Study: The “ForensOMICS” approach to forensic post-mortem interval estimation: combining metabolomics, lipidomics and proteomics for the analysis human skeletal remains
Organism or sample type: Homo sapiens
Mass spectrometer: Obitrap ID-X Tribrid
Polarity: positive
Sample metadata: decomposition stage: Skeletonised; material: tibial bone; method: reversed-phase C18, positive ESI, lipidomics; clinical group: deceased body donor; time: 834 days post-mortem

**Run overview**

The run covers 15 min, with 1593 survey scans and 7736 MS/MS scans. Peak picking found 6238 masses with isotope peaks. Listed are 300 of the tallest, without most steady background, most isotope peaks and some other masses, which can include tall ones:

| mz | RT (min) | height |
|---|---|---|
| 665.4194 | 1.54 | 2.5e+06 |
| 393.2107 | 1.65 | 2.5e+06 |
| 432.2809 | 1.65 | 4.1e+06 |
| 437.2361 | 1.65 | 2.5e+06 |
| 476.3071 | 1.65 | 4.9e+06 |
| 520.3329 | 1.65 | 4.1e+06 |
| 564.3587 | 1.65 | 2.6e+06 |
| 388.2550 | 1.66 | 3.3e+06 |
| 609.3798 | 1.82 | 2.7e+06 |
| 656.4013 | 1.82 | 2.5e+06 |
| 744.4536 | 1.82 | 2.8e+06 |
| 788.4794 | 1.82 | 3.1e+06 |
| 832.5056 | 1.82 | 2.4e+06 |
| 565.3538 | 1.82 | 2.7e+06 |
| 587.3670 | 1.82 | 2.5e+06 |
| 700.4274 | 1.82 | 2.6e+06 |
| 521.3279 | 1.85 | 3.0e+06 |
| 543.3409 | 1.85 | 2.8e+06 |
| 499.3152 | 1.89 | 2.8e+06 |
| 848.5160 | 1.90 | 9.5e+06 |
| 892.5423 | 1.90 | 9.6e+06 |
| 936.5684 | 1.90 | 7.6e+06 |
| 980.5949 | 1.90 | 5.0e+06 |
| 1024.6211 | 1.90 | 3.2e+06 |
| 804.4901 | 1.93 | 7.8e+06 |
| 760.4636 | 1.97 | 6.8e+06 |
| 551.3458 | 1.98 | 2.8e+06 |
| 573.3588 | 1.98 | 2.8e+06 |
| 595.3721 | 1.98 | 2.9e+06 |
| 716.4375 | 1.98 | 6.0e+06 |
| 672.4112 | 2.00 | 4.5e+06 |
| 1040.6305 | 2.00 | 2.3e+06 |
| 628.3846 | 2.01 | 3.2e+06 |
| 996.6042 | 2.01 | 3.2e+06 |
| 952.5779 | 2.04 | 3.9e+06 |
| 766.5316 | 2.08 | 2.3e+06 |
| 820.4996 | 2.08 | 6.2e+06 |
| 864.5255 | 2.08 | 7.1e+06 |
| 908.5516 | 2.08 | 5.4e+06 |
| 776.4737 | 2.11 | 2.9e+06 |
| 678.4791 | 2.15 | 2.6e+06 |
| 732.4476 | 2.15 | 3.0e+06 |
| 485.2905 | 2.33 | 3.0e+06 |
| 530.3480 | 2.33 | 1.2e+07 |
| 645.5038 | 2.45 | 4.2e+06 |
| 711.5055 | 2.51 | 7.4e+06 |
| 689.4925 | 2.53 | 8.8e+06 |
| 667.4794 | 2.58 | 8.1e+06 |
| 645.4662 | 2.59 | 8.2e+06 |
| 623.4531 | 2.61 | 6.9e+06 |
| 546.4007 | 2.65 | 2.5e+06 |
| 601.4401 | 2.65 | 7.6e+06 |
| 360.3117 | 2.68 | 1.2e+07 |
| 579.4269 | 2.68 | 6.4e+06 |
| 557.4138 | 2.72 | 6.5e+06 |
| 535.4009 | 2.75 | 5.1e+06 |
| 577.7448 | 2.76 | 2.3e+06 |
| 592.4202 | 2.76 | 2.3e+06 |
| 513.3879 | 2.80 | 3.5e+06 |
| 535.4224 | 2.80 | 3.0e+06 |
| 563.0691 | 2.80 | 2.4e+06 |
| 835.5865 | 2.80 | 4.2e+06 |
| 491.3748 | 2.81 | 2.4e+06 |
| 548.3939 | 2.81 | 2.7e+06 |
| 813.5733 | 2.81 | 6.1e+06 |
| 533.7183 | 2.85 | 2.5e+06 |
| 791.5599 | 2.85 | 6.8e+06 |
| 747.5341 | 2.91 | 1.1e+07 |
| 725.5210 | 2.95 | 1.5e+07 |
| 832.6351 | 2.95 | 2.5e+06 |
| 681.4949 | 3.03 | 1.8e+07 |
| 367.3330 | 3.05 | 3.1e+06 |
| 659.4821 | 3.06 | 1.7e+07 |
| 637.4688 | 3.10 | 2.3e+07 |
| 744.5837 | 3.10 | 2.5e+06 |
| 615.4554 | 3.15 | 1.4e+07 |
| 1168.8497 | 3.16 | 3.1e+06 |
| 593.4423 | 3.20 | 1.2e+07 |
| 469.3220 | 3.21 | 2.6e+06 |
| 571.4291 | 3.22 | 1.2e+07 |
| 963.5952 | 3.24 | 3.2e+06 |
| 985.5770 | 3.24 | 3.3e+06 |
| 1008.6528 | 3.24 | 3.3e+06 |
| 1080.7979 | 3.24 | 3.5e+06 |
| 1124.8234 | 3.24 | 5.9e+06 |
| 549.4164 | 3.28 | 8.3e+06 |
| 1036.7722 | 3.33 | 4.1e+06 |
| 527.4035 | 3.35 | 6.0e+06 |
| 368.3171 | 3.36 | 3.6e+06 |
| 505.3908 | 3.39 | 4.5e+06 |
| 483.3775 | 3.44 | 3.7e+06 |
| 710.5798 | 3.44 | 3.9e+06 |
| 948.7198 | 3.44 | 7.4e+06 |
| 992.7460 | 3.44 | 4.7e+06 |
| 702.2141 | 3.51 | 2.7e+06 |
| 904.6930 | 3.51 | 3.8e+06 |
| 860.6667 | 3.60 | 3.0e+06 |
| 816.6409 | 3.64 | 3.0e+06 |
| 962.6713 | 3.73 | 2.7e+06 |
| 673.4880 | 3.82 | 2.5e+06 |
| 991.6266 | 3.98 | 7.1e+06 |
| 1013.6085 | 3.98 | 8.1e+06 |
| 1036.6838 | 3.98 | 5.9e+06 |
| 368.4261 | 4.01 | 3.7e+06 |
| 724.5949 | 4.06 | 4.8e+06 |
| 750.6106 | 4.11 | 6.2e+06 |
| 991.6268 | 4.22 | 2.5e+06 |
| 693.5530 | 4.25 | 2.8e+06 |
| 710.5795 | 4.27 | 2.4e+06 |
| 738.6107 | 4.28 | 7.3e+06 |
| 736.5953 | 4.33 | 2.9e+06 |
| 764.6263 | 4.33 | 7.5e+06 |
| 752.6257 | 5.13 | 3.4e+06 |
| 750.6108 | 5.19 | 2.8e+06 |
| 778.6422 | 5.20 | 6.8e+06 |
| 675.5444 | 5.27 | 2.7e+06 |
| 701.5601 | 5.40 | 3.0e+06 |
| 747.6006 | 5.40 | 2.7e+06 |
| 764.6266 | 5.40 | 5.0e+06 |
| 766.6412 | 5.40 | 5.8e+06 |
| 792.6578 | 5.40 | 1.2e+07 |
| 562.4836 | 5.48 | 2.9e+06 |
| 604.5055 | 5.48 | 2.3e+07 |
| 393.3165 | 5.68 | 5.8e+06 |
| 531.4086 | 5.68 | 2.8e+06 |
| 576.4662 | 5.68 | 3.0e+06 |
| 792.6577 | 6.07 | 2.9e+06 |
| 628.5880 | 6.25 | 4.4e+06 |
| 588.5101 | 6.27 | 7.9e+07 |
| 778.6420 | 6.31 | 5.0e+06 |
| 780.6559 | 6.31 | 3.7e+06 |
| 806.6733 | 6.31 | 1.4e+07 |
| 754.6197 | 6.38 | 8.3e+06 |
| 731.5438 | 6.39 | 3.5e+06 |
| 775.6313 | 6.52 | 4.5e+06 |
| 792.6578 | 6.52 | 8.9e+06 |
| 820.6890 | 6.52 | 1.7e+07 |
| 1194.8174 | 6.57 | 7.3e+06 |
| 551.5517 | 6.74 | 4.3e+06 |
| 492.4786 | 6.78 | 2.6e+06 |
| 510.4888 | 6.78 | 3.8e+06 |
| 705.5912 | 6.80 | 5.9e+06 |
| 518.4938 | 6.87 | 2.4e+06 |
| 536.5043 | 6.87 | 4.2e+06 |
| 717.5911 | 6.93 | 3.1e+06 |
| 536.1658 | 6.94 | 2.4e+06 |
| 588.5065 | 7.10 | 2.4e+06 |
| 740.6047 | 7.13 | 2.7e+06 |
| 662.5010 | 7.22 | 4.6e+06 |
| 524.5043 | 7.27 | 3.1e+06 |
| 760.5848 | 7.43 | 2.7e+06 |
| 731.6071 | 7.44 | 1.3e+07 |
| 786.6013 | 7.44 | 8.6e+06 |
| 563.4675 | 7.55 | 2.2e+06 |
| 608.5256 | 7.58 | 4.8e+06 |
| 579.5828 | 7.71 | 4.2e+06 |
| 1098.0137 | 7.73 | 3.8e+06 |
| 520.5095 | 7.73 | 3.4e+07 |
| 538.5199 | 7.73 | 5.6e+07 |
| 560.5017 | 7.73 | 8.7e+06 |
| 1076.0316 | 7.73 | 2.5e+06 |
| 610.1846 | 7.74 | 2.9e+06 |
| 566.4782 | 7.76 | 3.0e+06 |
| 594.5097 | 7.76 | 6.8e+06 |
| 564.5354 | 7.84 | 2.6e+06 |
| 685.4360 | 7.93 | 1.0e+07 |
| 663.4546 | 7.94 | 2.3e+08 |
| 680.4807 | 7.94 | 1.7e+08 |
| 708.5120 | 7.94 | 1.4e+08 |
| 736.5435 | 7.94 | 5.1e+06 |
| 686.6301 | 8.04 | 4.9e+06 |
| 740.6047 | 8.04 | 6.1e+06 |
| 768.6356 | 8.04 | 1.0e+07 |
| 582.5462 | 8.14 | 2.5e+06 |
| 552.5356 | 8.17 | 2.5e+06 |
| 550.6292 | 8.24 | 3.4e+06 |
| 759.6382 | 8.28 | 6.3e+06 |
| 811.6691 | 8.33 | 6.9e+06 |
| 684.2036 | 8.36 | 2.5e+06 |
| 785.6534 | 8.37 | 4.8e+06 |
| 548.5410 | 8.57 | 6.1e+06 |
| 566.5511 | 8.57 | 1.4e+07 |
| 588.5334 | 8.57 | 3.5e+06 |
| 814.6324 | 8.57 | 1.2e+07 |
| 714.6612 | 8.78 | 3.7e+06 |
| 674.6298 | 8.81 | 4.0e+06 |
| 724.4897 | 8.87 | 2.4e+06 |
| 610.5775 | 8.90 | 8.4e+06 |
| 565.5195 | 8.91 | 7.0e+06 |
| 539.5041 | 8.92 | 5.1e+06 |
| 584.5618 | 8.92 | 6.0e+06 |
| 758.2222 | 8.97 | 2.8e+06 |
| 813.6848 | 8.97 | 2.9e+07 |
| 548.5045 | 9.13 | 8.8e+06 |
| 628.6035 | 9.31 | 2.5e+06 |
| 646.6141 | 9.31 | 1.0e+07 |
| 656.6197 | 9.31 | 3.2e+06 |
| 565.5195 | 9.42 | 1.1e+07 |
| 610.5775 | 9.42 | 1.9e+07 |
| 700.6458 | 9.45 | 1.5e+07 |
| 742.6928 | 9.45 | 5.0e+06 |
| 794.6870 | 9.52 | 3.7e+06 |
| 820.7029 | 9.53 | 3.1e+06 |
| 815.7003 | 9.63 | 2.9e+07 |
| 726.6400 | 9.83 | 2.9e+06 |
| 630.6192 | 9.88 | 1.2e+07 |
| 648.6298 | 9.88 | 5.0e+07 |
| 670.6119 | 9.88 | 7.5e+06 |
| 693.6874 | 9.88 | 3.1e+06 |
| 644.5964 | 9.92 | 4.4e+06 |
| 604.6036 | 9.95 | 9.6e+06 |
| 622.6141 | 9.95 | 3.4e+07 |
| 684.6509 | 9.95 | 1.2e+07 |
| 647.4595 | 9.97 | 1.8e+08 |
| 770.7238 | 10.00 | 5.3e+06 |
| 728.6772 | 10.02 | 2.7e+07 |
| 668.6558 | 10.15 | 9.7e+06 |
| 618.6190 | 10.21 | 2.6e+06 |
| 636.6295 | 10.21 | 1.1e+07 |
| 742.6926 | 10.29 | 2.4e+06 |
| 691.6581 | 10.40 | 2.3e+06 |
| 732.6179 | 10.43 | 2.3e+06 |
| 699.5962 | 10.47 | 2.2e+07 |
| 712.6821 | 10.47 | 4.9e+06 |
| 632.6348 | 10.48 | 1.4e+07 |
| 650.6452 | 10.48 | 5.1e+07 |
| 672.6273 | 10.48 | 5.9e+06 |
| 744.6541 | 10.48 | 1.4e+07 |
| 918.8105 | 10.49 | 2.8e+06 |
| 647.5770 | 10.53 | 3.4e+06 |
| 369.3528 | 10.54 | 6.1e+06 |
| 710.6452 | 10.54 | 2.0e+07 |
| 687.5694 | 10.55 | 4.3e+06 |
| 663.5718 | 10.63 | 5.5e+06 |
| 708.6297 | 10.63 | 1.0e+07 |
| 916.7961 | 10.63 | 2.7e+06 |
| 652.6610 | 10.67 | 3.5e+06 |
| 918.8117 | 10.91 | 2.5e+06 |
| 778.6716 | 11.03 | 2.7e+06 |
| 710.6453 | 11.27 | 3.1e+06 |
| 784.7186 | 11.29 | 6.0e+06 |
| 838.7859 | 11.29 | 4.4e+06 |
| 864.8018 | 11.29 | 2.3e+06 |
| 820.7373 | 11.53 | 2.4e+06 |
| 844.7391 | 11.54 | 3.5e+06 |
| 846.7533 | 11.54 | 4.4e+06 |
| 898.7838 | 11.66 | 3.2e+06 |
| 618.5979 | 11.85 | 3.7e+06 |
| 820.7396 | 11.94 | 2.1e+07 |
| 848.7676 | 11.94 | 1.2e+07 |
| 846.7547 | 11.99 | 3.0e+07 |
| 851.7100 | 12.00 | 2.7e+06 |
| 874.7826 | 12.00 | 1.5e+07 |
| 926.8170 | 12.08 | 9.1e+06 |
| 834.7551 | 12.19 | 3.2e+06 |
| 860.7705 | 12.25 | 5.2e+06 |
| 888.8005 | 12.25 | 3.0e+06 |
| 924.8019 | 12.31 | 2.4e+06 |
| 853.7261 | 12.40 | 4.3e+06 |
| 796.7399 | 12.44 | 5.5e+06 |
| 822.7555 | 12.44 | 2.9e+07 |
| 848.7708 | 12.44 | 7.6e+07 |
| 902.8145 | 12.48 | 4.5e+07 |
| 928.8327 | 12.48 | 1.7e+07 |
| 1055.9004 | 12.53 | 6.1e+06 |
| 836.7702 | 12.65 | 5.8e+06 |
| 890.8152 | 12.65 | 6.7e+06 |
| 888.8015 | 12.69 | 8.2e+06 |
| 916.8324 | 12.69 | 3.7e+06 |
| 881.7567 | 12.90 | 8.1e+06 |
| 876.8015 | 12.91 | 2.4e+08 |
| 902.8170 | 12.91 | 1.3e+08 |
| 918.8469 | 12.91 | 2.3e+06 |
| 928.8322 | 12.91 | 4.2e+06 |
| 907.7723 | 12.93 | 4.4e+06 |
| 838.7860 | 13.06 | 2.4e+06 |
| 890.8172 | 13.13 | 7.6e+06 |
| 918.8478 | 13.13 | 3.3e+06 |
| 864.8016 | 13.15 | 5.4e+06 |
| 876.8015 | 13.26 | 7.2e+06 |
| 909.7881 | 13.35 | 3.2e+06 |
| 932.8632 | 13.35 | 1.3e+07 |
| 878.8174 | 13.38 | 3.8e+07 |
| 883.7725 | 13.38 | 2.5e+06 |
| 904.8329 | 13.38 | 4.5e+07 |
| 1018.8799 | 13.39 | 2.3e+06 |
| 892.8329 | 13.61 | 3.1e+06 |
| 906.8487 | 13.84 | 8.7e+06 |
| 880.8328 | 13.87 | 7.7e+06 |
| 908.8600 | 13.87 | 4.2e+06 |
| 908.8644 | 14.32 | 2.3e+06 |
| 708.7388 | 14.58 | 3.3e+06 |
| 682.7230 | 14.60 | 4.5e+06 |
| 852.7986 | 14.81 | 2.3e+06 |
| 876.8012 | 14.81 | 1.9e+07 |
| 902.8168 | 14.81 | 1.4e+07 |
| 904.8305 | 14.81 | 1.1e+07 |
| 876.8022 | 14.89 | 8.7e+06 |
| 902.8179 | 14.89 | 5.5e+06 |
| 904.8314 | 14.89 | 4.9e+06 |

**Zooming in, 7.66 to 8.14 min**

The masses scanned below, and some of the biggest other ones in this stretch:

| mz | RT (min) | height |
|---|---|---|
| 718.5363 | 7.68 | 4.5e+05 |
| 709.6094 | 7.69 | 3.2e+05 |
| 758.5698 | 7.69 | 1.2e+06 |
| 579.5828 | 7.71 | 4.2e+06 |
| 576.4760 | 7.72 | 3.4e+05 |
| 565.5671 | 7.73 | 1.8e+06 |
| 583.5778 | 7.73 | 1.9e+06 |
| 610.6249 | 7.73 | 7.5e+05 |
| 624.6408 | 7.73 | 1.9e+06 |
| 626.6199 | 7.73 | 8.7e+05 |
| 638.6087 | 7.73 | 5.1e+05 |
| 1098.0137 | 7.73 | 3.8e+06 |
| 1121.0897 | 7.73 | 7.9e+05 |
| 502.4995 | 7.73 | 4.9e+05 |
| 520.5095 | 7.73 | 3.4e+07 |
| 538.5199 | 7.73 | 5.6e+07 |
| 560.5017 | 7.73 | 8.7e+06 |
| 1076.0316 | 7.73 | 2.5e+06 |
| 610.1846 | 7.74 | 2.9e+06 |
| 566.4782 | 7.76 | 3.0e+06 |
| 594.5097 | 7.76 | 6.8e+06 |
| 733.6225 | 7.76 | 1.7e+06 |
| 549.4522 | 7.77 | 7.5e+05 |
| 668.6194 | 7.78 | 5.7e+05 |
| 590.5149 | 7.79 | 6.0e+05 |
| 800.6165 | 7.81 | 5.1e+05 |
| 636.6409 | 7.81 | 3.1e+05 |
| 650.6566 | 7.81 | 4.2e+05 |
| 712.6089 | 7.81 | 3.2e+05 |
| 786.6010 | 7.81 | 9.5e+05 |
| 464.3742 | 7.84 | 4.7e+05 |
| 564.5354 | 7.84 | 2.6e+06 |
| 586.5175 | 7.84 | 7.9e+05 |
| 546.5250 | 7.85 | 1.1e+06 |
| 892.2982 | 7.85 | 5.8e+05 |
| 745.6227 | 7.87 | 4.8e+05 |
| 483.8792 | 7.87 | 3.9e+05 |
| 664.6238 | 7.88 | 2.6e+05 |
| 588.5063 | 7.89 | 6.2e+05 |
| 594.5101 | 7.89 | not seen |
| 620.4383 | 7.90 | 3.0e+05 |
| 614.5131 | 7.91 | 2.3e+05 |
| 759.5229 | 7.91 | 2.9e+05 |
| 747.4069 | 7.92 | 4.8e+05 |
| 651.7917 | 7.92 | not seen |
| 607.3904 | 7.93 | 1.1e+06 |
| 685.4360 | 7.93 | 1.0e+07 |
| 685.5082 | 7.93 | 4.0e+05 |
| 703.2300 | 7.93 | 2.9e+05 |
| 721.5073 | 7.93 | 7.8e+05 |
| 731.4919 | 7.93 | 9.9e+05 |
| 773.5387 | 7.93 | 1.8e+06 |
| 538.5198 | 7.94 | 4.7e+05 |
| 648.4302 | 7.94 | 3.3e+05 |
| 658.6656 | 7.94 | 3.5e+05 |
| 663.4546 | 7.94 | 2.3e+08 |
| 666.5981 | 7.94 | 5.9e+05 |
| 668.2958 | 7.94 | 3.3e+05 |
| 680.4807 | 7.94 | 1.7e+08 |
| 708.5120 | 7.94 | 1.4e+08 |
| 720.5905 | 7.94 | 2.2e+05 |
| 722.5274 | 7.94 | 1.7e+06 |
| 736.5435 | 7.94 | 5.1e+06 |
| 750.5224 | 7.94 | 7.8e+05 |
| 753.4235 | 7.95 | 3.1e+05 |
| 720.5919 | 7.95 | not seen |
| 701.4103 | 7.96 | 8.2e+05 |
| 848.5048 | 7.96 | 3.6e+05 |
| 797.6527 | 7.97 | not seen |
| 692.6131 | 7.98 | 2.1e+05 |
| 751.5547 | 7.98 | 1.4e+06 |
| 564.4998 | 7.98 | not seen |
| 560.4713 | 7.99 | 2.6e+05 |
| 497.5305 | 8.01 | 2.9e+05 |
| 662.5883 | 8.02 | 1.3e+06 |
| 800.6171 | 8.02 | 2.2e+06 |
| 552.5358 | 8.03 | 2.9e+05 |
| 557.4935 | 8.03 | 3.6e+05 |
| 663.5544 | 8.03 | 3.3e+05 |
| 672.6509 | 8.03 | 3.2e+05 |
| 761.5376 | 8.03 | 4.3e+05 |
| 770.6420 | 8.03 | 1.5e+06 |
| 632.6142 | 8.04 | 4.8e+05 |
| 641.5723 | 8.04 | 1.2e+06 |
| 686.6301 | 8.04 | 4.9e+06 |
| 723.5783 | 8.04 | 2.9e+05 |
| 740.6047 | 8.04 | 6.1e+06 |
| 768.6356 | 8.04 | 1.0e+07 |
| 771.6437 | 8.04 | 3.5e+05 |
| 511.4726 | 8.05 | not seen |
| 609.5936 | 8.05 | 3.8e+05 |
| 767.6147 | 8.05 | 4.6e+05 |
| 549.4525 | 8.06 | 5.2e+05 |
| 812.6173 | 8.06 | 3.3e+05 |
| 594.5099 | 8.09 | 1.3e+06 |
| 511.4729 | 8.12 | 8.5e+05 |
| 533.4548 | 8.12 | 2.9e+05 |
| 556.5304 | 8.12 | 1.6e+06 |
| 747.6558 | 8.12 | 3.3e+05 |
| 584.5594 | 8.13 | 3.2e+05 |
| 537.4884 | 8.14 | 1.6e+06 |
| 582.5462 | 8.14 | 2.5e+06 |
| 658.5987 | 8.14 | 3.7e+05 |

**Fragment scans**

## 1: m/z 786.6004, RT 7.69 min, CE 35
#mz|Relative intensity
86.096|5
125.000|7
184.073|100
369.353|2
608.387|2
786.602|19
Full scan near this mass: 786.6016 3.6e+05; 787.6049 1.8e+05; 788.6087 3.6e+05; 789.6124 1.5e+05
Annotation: PC 36:2, C44H84NO8P, [M+H]+; phosphatidylcholine by its class-specific fragments.

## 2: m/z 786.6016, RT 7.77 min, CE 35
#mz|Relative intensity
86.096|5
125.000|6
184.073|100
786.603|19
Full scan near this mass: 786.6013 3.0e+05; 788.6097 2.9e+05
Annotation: Composition C44H85NO8P+; not identified further. (p = 1.00) Class: Glycerophospholipids.

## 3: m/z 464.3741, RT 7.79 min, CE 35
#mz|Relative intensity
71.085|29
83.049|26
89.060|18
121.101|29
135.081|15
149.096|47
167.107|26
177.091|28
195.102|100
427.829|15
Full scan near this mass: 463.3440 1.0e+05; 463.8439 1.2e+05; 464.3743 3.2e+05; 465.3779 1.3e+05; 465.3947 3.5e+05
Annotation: Ion formula probably C28H50NO4+. (p = 0.74)

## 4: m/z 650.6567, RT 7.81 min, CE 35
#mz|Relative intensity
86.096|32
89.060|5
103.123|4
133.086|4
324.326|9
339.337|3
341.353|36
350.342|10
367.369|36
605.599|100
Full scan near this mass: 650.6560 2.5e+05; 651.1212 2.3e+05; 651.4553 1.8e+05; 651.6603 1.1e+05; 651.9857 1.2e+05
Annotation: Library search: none. Tentative formulas, best first: C41H84N3O2+, score 0.37. Mass differences fit C2H7N to 605.599. Low-mass fragments fit 86.096 C5H12N+. The spectrum may be mixed.

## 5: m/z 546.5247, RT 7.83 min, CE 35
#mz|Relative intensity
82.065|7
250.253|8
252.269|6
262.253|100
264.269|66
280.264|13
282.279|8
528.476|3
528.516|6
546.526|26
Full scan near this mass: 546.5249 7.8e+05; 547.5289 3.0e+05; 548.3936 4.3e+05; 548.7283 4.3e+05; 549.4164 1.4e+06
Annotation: Composition C36H68NO2+; not identified further. (p = 1.00)

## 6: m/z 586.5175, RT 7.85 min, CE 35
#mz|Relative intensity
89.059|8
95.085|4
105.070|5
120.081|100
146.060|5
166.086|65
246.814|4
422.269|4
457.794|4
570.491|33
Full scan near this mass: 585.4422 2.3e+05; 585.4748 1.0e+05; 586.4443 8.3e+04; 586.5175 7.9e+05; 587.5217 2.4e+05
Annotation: A weak lead: Cer 36:2;O2, C36H69NO3, [M+Na]+. This ion alone may not settle the call. (p = 0.61)

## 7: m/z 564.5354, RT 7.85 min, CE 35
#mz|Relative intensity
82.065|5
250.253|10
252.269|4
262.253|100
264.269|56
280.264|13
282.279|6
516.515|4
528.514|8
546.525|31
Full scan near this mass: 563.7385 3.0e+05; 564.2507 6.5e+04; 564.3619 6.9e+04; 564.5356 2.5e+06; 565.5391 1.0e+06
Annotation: Comes out with scan 6, and the two masses fit one molecule, C36H69NO3, as [M+Na]+ there and [M+H]+ here. ceramide; Cer 36:2;O2; C36H69NO3; [M+H]+.

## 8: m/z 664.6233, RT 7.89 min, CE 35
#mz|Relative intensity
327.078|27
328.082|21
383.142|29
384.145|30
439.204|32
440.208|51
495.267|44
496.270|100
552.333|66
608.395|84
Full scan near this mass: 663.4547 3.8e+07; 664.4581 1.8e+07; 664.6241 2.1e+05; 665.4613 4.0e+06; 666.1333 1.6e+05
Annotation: Ion formula probably C42H82NO4+. Some main peaks are unassigned, so the spectrum may be mixed. The spectrum may be mixed.

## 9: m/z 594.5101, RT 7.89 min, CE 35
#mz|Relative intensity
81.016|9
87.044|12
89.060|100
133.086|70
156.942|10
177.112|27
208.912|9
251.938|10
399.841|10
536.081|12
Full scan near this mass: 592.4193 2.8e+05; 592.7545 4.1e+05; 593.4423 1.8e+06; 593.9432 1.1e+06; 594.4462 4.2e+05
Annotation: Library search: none. Formula: undetermined. Low-mass fragments fit 89.060 C4H9O2+, 87.044 C4H7O2+.

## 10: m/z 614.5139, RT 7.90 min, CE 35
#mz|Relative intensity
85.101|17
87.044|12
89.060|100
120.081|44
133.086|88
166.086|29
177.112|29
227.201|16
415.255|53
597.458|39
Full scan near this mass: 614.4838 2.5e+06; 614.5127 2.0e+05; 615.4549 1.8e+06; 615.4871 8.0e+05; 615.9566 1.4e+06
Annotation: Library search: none. Formula: undetermined. Low-mass fragments fit 120.081 C8H10N+, 89.060 C4H9O2+, 87.044 C4H7O2+, 85.101 C6H13+. The spectrum may be mixed.

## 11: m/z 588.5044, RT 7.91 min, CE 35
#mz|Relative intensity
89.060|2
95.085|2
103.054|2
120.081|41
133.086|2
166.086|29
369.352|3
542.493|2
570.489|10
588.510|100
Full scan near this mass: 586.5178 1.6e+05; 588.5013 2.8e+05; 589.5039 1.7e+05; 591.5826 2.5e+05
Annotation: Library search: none. Formula: undetermined. Low-mass fragments fit 120.081 C8H10N+, 95.085 C7H11+, 89.060 C4H9O2+.

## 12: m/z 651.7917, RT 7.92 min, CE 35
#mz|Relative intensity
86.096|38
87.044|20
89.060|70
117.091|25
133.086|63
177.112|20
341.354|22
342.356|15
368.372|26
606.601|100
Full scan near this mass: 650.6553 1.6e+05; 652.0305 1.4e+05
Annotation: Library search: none. Formula: undetermined. Low-mass fragments fit 117.091 C6H13O2+, 89.060 C4H9O2+, 87.044 C4H7O2+, 86.096 C5H12N+.

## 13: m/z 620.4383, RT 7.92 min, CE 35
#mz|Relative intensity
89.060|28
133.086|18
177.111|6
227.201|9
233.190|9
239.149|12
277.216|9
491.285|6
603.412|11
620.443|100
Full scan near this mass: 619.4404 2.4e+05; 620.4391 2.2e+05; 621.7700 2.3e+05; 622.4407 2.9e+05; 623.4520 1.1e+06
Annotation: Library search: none. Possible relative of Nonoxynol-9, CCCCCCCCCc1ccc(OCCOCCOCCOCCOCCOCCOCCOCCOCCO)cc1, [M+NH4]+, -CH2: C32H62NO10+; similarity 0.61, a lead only. Formula: undetermined. Mass differences fit NH3 to 603.412. Low-mass fragments fit 89.060 C4H9O2+.

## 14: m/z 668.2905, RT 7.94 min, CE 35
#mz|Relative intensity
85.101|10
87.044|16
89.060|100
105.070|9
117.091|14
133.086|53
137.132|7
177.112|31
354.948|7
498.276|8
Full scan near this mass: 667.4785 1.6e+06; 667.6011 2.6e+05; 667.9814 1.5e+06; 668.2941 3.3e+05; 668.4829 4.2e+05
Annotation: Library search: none. Formula: undetermined. Low-mass fragments fit 117.091 C6H13O2+, 105.070 C8H9+, 89.060 C4H9O2+, 87.044 C4H7O2+, 85.101 C6H13+. The spectrum may be mixed.

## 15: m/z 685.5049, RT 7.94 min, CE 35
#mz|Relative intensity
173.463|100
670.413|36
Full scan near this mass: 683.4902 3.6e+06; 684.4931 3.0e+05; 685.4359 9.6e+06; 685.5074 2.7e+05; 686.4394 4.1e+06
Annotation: Ion formula probably C40H70NaO7+. This ion alone may not settle the call. The spectrum may be mixed.

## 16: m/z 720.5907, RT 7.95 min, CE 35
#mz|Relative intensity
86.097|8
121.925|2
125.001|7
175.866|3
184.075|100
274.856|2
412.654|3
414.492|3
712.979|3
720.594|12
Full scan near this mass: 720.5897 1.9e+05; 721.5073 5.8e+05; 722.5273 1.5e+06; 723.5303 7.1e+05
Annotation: Lipid: PC O-32:0 (C40H82NO7P, [M+H]+).

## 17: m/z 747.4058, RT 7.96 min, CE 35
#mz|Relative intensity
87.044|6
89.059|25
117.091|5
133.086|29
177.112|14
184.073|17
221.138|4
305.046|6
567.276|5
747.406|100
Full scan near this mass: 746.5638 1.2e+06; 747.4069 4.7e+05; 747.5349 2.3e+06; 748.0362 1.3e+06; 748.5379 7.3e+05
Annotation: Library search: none. Formula: undetermined. Low-mass fragments fit 117.091 C6H13O2+, 89.059 C4H9O2+, 87.044 C4H7O2+. The spectrum may be mixed.

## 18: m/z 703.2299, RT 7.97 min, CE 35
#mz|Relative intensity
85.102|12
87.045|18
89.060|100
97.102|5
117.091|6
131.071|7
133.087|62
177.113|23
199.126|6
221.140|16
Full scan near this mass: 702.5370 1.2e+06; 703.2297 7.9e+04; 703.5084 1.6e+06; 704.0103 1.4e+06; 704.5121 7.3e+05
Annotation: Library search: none. Formula: undetermined. Low-mass fragments fit 117.091 C6H13O2+, 97.102 C7H13+, 89.060 C4H9O2+, 85.102 C6H13+. The spectrum may be mixed.

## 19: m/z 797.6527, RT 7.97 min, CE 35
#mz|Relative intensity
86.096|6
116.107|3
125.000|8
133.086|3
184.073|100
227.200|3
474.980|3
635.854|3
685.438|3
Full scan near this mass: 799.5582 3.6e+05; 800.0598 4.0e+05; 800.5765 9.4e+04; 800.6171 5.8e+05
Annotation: Composition C46H90N2O6P+; not identified further. (p = 0.98) Class: Sphingolipids.

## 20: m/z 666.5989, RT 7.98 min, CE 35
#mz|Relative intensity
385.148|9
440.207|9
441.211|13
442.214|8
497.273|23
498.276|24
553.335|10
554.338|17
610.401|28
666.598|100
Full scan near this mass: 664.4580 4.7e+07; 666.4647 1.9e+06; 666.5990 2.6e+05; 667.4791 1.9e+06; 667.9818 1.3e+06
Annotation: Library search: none. Formula: undetermined. The spectrum may be mixed.

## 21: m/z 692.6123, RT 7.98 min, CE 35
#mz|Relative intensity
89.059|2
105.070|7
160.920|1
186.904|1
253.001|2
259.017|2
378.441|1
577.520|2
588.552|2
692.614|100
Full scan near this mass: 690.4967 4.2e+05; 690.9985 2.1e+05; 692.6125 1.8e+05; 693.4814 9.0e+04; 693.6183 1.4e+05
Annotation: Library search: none. Tentative formulas, best first: C42H82N3O2S+, score 0.32. Low-mass fragments fit 105.070 C8H9+, 89.059 C4H9O2+.

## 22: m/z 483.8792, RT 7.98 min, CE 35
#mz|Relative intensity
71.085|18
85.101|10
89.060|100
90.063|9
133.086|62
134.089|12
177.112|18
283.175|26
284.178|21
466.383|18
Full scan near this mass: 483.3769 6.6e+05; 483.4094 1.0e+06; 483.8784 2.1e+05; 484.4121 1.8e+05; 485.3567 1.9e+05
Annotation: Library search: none. Formula: undetermined. Low-mass fragments fit 89.060 C4H9O2+, 85.101 C6H13+, 71.085 C5H11+. The spectrum may be mixed.

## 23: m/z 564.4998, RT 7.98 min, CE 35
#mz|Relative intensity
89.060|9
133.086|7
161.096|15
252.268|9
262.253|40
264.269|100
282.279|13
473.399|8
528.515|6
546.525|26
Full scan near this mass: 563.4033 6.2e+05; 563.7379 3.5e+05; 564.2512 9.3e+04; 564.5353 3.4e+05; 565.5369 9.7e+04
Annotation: Ion formula probably C35H66NO4+. (p = 0.57)

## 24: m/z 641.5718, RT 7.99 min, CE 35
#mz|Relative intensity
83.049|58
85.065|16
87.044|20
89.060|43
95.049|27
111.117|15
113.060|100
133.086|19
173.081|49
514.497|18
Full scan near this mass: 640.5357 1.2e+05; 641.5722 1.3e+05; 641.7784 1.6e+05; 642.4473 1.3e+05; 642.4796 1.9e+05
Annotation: Ion formula probably C39H77O6+. (p = 0.80) The spectrum may be mixed.

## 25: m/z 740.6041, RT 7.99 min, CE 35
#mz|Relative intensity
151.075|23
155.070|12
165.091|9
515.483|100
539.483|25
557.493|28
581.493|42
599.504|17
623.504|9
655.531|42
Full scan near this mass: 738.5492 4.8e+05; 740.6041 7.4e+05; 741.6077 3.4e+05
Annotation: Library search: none. Formula: undetermined. Low-mass fragments fit 155.070 C8H11O3+.

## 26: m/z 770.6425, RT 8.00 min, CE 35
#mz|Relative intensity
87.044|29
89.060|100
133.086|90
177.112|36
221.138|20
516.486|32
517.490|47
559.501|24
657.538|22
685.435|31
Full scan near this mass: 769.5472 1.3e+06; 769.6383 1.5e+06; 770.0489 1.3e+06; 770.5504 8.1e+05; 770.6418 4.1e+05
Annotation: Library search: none. Formula: undetermined. Low-mass fragments fit 89.060 C4H9O2+, 87.044 C4H7O2+. The spectrum may be mixed.

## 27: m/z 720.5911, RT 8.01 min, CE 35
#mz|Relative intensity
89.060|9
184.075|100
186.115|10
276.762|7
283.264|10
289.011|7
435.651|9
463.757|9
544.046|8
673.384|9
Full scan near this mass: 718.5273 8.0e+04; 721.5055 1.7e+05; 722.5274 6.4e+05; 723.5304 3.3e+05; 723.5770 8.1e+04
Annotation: ether phosphatidylcholine; PC O-32:0; C40H82NO7P; [M+H]+.

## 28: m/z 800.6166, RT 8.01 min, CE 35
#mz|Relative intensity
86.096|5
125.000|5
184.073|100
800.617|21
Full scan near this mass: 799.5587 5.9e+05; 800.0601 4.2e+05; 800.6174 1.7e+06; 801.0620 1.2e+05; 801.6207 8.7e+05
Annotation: Ion C45H87NO8P+, likely [M+H]+ of C45H86NO8P; structure open. (p = 0.98) Class: Glycerophospholipids.

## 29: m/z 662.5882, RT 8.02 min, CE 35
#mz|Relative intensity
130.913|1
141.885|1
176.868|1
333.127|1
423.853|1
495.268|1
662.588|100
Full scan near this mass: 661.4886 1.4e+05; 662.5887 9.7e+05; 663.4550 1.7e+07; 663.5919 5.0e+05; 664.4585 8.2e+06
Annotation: Reads as inorganic or metal-containing ion. (p = 0.65)

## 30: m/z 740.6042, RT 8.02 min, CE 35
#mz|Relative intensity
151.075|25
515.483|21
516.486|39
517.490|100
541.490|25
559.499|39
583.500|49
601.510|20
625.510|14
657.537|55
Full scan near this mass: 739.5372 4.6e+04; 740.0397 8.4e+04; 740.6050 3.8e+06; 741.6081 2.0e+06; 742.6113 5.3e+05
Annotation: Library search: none. Formula: undetermined.

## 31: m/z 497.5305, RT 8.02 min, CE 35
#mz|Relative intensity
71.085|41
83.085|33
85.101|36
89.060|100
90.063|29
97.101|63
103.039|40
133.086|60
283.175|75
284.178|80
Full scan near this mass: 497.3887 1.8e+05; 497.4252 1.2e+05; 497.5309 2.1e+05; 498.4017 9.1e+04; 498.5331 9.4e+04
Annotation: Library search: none. Formula: undetermined. Low-mass fragments fit 103.039 C4H7O3+, 97.101 C7H13+, 89.060 C4H9O2+, 85.101 C6H13+, 71.085 C5H11+. The spectrum may be mixed.

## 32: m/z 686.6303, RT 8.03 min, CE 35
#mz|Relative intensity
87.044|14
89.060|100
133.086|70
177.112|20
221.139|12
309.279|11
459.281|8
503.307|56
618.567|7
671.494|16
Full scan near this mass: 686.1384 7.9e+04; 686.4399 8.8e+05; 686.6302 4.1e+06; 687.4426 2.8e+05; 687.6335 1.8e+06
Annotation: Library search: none. Formula: undetermined. Low-mass fragments fit 89.060 C4H9O2+, 87.044 C4H7O2+.

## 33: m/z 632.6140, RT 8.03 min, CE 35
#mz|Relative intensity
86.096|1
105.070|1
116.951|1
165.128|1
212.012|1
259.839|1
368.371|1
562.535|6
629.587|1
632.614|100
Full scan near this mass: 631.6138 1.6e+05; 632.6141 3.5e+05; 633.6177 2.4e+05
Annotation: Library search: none. Tentative formulas, best first: C45H78N+, score 0.65. Low-mass fragments fit 105.070 C8H9+, 86.096 C5H12N+.

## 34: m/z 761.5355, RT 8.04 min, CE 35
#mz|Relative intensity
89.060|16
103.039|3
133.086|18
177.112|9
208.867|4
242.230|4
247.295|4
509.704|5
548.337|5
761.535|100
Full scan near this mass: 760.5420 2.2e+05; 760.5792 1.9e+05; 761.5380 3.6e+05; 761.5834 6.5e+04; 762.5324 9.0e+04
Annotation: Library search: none. Formula: undetermined. Low-mass fragments fit 103.039 C4H7O3+, 89.060 C4H9O2+.

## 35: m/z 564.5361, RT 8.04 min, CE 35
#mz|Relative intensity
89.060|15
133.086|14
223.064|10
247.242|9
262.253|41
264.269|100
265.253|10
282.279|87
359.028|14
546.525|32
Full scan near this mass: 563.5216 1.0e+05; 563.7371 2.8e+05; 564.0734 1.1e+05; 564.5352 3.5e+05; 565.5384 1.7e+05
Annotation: Comes out with scan 6, and together they fit one molecule, C36H69NO3, as [M+Na]+ there and [M+H]+ here. ceramide; Cer 36:2;O2; C36H69NO3; [M+H]+.

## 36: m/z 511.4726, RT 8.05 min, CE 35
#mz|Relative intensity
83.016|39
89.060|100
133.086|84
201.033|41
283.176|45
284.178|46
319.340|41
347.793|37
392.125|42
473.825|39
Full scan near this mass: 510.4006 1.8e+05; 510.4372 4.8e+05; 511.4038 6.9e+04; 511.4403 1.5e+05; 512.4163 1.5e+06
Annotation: Ion formula probably C32H63O4+.

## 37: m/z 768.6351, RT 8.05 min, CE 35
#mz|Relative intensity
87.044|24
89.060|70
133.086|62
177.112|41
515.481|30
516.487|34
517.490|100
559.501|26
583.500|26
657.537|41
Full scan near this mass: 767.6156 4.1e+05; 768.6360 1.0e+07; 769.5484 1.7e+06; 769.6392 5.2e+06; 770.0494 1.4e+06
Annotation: Ion formula probably C45H86NO8+. This scan alone may not settle the call.

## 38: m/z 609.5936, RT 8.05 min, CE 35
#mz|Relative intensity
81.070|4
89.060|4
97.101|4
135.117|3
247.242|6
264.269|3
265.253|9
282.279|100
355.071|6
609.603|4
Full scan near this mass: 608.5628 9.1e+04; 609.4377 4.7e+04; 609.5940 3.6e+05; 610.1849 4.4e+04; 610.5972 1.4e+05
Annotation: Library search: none. Tentative formulas, best first: C38H77N2O3+, score 0.79. If right, neutral C38H76N2O3, [M+H]+.

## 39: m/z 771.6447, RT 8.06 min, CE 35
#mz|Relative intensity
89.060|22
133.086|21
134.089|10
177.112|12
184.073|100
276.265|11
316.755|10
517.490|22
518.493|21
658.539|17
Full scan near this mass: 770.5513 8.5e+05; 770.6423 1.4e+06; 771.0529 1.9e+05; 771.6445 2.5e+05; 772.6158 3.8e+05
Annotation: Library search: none. Formula: undetermined. Low-mass fragments fit 89.060 C4H9O2+.

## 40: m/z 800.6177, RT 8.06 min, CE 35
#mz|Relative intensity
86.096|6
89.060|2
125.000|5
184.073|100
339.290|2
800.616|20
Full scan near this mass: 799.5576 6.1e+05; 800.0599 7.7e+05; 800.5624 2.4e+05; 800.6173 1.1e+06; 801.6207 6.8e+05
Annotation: Composition C45H87NO8P+; not identified further. (p = 1.00) Class: Glycerophospholipids.

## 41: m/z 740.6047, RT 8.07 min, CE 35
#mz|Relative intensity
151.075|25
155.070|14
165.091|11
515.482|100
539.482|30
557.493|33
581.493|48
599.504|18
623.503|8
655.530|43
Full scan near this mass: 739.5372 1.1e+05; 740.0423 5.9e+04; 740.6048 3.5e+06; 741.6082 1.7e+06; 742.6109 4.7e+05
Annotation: Ion formula probably C43H82NO8+.

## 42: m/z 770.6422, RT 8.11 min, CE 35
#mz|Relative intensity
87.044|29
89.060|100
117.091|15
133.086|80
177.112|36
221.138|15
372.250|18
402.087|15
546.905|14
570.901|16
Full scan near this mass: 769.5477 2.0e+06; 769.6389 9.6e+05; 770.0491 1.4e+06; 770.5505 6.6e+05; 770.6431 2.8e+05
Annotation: Ion formula probably C45H86NO8+. The spectrum may be mixed.

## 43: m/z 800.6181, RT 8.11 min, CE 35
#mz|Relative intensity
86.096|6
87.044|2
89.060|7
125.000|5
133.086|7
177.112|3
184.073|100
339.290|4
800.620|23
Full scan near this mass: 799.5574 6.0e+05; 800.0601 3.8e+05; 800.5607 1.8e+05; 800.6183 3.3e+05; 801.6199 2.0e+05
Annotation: Ion C45H87NO8P+, likely [M+H]+ of C45H86NO8P; structure open. (p = 0.94) Class: Glycerophospholipids.

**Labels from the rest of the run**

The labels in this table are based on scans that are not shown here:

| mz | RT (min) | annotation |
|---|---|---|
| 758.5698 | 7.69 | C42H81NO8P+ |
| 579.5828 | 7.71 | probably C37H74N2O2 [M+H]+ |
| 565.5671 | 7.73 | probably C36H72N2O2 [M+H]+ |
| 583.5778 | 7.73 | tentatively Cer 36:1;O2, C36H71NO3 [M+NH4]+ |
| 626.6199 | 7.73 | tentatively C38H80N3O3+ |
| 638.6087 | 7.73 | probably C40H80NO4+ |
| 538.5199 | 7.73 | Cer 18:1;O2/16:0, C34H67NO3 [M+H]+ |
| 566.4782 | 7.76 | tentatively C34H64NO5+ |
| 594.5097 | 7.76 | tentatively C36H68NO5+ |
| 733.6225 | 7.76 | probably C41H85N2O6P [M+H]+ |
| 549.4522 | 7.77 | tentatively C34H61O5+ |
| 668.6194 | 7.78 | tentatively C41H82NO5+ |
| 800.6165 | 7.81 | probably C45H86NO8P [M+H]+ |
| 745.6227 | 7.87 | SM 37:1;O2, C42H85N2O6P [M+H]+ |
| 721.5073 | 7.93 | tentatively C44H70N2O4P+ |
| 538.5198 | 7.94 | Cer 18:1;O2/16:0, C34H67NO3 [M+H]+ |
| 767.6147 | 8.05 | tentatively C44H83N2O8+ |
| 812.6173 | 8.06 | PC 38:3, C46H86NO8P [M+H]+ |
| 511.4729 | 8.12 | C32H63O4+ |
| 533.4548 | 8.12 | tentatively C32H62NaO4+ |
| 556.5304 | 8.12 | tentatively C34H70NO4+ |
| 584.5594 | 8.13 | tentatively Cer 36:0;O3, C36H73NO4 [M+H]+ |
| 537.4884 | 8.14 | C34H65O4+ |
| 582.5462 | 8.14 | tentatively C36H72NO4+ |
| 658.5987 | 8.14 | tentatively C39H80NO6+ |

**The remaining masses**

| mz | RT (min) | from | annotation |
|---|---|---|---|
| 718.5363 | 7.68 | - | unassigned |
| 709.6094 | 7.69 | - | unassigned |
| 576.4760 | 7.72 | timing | probably [M+K]+ of the molecule that gives 538.5199 (Cer 18:1;O2/16:0) |
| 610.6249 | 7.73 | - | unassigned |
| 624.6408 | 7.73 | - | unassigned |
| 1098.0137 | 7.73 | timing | probably [2M+Na]+ of the molecule that gives 538.5199 (Cer 18:1;O2/16:0) |
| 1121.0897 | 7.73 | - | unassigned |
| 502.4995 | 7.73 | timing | probably [M+H-2H2O]+ of the molecule that gives 538.5199 (Cer 18:1;O2/16:0) |
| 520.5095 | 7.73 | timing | probably [M+H-H2O]+ of the molecule that gives 538.5199 (Cer 18:1;O2/16:0) |
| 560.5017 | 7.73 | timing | probably [M+Na]+ of the molecule that gives 538.5199 (Cer 18:1;O2/16:0) |
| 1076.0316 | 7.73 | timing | probably [2M+H]+ of the molecule that gives 538.5199 (Cer 18:1;O2/16:0) |
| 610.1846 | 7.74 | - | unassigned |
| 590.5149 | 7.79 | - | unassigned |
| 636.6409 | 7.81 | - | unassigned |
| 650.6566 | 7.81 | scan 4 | unassigned |
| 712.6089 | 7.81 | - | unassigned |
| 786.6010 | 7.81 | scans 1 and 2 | PC 36:2, C44H84NO8P [M+H]+ |
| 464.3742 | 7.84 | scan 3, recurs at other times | tentatively C28H50NO4+ (perhaps background, or a peak's tail) |
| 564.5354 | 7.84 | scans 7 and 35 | Cer 36:2;O2, C36H69NO3 [M+H]+ |
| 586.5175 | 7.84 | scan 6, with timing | probably [M+Na]+ of the molecule that gives 564.5354 (Cer 36:2;O2) |
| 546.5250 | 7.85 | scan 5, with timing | probably [M+H-H2O]+ of the molecule that gives 564.5354 (Cer 36:2;O2) |
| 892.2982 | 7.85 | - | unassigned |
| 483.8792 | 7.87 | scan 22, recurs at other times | unassigned (perhaps background, or a peak's tail) |
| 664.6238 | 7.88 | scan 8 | tentatively C42H82NO4+ (the spectrum may be mixed) |
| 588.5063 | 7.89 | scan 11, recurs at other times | unassigned (perhaps background, or a peak's tail) |
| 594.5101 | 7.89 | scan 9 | unassigned |
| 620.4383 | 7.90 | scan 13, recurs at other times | unassigned (perhaps background, or a peak's tail) |
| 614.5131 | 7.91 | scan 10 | unassigned |
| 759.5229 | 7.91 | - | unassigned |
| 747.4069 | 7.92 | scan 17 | unassigned |
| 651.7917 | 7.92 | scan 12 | unassigned |
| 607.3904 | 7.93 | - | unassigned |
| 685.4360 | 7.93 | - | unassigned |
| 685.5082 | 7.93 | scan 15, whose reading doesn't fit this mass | unassigned |
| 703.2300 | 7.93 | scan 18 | unassigned |
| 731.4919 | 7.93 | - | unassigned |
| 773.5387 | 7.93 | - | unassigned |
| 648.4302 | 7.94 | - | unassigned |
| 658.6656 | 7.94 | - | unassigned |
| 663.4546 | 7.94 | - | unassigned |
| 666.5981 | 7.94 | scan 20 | unassigned |
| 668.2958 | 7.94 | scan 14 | unassigned |
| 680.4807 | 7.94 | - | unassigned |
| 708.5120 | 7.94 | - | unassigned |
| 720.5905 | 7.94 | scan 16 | PC O-32:0, C40H82NO7P [M+H]+ |
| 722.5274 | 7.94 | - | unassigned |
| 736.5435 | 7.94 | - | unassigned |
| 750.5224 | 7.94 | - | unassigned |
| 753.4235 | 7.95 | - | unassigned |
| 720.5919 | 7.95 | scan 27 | PC O-32:0, C40H82NO7P [M+H]+ (not in the survey scan, so doubtful) |
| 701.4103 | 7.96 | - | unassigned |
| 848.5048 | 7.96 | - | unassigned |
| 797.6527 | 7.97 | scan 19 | C46H90N2O6P+ (not in the survey scan, so doubtful) |
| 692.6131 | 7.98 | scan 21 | unassigned |
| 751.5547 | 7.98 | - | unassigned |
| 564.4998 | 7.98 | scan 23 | tentatively C35H66NO4+ (not in the survey scan, so doubtful) |
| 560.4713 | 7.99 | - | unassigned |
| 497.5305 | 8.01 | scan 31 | unassigned |
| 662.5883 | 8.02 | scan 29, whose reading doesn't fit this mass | unassigned |
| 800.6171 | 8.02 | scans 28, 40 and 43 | probably C45H86NO8P [M+H]+ |
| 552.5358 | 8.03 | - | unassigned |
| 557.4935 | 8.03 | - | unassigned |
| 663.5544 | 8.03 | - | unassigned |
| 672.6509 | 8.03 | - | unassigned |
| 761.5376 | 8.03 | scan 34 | unassigned |
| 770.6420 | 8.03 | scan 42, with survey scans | probably an isotope peak of 768.6356 |
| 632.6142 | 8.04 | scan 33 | unassigned |
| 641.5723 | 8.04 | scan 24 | tentatively C39H77O6+ (the spectrum may be mixed) |
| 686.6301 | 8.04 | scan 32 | unassigned |
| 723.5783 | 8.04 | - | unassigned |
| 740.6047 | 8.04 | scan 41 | tentatively C43H82NO8+ |
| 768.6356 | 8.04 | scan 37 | tentatively C45H86NO8+ |
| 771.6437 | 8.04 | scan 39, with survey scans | probably an isotope peak of 768.6356 |
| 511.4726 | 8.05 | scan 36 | tentatively C32H63O4+ (not in the survey scan, so doubtful) |
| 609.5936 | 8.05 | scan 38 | unassigned |
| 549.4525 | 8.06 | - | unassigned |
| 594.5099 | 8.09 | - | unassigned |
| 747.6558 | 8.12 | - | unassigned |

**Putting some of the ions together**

- At 7.73 min, 7 masses probably come from one molecule, Cer 18:1;O2/16:0 (C34H67NO3): 538.5199 [M+H]+, 560.5017 [M+Na]+, 576.4760 [M+K]+, 520.5095 [M+H-H2O]+, 502.4995 [M+H-2H2O]+, 1076.0316 [2M+H]+ and 1098.0137 [2M+Na]+.
- At 7.84 min, 3 masses probably come from one molecule, Cer 36:2;O2 (C36H69NO3): 564.5354 [M+H]+, 586.5175 [M+Na]+ and 546.5250 [M+H-H2O]+.